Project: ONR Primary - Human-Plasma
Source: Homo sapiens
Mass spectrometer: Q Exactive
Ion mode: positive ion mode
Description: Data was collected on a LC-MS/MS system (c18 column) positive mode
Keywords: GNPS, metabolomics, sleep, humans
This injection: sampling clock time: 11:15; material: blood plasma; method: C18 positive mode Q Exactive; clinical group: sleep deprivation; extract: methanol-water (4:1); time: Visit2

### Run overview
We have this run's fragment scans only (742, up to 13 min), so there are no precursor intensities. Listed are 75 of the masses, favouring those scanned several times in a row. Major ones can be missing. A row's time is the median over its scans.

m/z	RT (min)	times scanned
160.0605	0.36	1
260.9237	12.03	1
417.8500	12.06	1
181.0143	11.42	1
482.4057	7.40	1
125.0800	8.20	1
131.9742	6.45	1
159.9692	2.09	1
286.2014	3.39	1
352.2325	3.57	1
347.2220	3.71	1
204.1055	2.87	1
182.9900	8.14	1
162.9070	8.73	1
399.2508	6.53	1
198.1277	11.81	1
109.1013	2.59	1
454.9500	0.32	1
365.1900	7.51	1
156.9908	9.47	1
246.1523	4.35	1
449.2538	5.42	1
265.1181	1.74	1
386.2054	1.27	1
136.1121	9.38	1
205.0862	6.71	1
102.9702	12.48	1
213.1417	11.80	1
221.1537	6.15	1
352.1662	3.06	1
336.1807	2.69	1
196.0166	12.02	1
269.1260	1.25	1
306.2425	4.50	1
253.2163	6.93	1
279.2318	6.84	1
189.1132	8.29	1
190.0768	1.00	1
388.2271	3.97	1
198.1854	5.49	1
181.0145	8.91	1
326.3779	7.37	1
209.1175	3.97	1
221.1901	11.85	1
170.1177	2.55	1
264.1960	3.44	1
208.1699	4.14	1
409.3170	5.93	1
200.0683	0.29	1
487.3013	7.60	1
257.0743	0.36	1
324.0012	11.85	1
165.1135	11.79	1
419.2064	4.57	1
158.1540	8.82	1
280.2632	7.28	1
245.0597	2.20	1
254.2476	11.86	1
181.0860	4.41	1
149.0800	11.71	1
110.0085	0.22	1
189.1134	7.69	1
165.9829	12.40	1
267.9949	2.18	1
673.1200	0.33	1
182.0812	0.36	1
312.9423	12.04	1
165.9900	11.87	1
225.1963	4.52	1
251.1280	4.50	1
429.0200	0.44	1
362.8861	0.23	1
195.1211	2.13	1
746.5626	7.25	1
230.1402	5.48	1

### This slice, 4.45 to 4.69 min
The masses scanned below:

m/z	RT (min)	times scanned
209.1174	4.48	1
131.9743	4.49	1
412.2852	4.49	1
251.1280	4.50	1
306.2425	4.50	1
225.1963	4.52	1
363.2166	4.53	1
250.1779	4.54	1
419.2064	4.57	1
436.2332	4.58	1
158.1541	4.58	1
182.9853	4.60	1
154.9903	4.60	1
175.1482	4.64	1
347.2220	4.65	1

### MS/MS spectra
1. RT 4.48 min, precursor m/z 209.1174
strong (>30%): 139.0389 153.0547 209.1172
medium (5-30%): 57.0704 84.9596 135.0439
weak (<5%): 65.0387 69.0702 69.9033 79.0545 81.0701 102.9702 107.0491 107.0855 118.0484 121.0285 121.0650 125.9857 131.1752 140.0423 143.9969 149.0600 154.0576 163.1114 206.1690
Ion formula C12H17O3+; adduct and structure open.
Peaks: 209.1172 C12H17O3+ precursor; 153.0547 C8H9O3+ loss of C4H8; 139.0389 C7H7O3+ loss of C5H10; 135.0439 C8H7O2+ loss of C4H10O; 121.0285 C7H5O2+ loss of C5H12O; 57.0704 C4H9+

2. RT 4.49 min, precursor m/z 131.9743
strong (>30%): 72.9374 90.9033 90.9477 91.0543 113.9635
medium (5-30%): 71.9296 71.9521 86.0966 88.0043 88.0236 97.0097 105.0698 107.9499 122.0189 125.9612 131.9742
Likely inorganic or metal-containing ion.

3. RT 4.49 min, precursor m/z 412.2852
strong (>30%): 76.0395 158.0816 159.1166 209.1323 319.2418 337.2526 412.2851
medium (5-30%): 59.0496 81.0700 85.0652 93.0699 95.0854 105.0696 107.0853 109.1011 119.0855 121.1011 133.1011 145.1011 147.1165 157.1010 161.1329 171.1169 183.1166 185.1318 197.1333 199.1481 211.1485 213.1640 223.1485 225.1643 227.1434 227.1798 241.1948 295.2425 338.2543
Ion formula C26H38NO3+; adduct and structure open.
Peaks: 412.2851 C26H38NO3+ precursor; 337.2526 C24H33O+ loss of C2H5NO2; 319.2418 C24H31+ loss of C2H7NO3; 295.2425 C22H31+; 241.1948 C18H25+; 227.1798 C17H23+; 227.1434 C16H19O+; 225.1643 C17H21+; 223.1485 C17H19+; 213.1640 C16H21+; 211.1485 C16H19+; 209.1323 C16H17+; 199.1481 C15H19+; 197.1333 C15H17+; 185.1318 C14H17+; 183.1166 C14H15+; 171.1169 C13H15+; 161.1329 C12H17+; 159.1166 C12H15+; 158.0816 C7H12NO3+; 157.1010 C12H13+; 147.1165 C11H15+; 145.1011 C11H13+; 133.1011 C10H13+; 121.1011 C9H13+; 119.0855 C9H11+; 109.1011 C8H13+; 107.0853 C8H11+; 105.0696 C8H9+; 95.0854 C7H11+; 93.0699 C7H9+; 85.0652 C5H9O+; 81.0700 C6H9+; 76.0395 C2H6NO2+; 59.0496 C3H7O+

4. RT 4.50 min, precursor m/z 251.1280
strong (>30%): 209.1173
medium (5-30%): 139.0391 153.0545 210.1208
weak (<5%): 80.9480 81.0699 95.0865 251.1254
Ion formula C14H19O4+; adduct and structure open.
Peaks: 251.1254 C14H19O4+ precursor; 209.1173 C12H17O3+ loss of C2H2O; 153.0545 C8H9O3+ loss of C6H10O; 139.0391 C7H7O3+
Candidates, with the chance of each: CCCCCc1oc(CCC(=O)O)c(C(=O)O)c1C as [M+H-H2O]+: 0.12; (7-methoxy-2,2-dimethyl-3,4-dihydrochromen-6-yl) acetate, COc1cc2c(cc1OC(C)=O)CCC(C)(C)O2 as [M+H]+: 0.10; not listed: 0.78

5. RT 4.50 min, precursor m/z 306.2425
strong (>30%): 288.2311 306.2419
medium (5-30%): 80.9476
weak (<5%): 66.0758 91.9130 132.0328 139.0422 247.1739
Best ion formula, uncertain: C19H32NO2+.

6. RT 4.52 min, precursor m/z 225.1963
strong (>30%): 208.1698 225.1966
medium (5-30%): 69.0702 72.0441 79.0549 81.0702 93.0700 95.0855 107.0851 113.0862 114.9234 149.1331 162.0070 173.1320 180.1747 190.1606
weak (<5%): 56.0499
Ion formula C13H25N2O+; adduct and structure open.
Peaks: 225.1966 C13H25N2O+ precursor; 208.1698 C13H22NO+ loss of NH3; 180.1747 C12H22N+ loss of CH3NO; 149.1331 C11H17+ loss of C2H8N2O; 107.0851 C8H11+; 95.0855 C7H11+; 93.0700 C7H9+; 81.0702 C6H9+; 79.0549 C6H7+; 72.0441 C3H6NO+; 69.0702 C5H9+; 56.0499 C3H6N+

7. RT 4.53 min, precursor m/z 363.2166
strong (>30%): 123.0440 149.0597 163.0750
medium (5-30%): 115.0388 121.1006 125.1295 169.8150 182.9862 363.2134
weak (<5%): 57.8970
Ion formula C21H31O5+; adduct and structure open.
Peaks: 363.2134 C21H31O5+ precursor; 163.0750 C10H11O2+; 149.0597 C9H9O2+; 123.0440 C7H7O2+; 121.1006 C9H13+; 115.0388 C5H7O3+

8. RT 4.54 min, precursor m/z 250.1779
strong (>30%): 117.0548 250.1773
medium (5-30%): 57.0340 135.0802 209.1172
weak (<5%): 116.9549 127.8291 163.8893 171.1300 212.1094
Best ion formula, uncertain: C13H25NNaO2+. This ion alone may not settle the call.
Peaks: 250.1773 C13H25NNaO2+ precursor; 135.0802 C9H11O+; 57.0340 C3H5O+

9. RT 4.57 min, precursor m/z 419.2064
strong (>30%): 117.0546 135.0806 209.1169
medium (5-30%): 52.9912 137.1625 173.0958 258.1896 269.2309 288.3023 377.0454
C23H31O7+; most likely C23H30O7 as [M+H]+. No structure assigned. Class: Benzene and substituted derivatives.
Peaks: 209.1169 C12H17O3+; 173.0958 C12H13O+; 135.0806 C9H11O+; 117.0546 C5H9O3+
Candidates for C23H30O7 [M+H]+, with the chance of each: CC(=O)OCC(O)COc1ccc(C(C)(C)c2ccc(OCC(O)CO)cc2)cc1 (in silico): 0.14; CC(=O)OC(CO)COc1ccc(C(C)(C)c2ccc(OCC(O)CO)cc2)cc1 (in silico): 0.05; not listed: 0.81

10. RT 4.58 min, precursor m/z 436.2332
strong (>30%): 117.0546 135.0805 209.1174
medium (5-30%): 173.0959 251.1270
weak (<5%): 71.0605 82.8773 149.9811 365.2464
Comes out with scan 9, and the two masses fit one molecule, C23H30O7, as [M+H]+ there and [M+NH4]+ here. So this ion is probably C23H34NO7+.
Peaks: 251.1270 C14H19O4+; 209.1174 C12H17O3+; 173.0959 C12H13O+; 135.0805 C9H11O+; 117.0546 C5H9O3+
Candidates for C23H30O7 [M+NH4]+, with the chance of each: CC(=O)OCC(O)COc1ccc(C(C)(C)c2ccc(OCC(O)CO)cc2)cc1 (in silico): 0.20; CC(=O)OC(CO)COc1ccc(C(C)(C)c2ccc(OCC(O)CO)cc2)cc1 (in silico): 0.04; not listed: 0.76

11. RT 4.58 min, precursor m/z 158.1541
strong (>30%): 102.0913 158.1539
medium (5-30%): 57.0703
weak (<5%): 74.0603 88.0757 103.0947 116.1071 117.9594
C9H20NO+; most likely C9H19NO as [M+H]+. No structure assigned.
Peaks: 158.1539 C9H20NO+ precursor; 102.0913 C5H12NO+ loss of C4H8; 88.0757 C4H10NO+ loss of C5H10; 57.0703 C4H9+

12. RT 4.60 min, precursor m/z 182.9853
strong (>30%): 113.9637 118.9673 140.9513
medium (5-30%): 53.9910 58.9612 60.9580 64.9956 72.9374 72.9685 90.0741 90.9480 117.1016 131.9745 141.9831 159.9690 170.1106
Likely inorganic or metal-containing ion.

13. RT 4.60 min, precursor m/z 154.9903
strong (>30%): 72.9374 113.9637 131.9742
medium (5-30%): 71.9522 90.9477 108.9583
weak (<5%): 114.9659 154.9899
Likely inorganic or metal-containing ion.

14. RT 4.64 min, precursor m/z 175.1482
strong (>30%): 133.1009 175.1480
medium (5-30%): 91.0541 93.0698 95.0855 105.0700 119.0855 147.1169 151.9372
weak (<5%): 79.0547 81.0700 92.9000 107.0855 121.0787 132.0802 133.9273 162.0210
Ion formula C13H19+; adduct and structure open.
Peaks: 175.1480 C13H19+ precursor; 147.1169 C11H15+ loss of C2H4; 133.1009 C10H13+ loss of C3H6; 119.0855 C9H11+ loss of C4H8; 107.0855 C8H11+ loss of C5H8; 105.0700 C8H9+ loss of C5H10; 95.0855 C7H11+ loss of C6H8; 93.0698 C7H9+ loss of C6H10; 91.0541 C7H7+ loss of C6H12; 81.0700 C6H9+ loss of C7H10; 79.0547 C6H7+ loss of C7H12

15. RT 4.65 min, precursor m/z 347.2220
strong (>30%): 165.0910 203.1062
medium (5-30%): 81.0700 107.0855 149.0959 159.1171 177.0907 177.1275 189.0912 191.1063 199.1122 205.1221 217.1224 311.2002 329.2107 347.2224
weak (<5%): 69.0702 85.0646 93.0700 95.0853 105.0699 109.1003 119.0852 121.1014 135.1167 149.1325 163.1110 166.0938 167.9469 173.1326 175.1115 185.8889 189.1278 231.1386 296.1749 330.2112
Ion formula C21H31O4+; adduct and structure open.
Peaks: 347.2224 C21H31O4+ precursor; 329.2107 C21H29O3+ loss of H2O; 311.2002 C21H27O2+ loss of 2 H2O; 217.1224 C14H17O2+; 205.1221 C13H17O2+; 203.1062 C13H15O2+; 199.1122 C14H15O+; 191.1063 C12H15O2+; 189.0912 C12H13O2+; 177.1275 C12H17O+; 177.0907 C11H13O2+; 175.1115 C12H15O+; 165.0910 C10H13O2+; 159.1171 C12H15+; 149.0959 C10H13O+; 107.0855 C8H11+; 95.0853 C7H11+; 81.0700 C6H9+; 69.0702 C5H9+

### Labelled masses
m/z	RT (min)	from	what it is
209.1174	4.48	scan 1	C12H17O3+
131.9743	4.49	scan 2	probably an inorganic or metal-containing ion
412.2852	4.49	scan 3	C26H38NO3+
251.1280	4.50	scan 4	C14H19O4+
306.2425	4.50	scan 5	tentatively C19H32NO2+
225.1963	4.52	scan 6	C13H25N2O+
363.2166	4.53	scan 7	C21H31O5+
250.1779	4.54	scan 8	tentatively C13H25NNaO2+
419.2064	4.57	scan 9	probably C23H30O7 [M+H]+
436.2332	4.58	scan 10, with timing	probably [M+NH4]+ of the molecule that gives 419.2064 (C23H30O7)
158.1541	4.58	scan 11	probably C9H19NO [M+H]+
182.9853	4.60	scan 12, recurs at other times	probably an inorganic or metal-containing ion (perhaps background, or a peak's tail)
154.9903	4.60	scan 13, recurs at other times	probably an inorganic or metal-containing ion (perhaps background, or a peak's tail)
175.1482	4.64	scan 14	C13H19+
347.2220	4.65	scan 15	C21H31O4+

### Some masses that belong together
- At 4.57 min, 2 masses probably come from one molecule, C23H30O7: 419.2064 [M+H]+ and 436.2332 [M+NH4]+.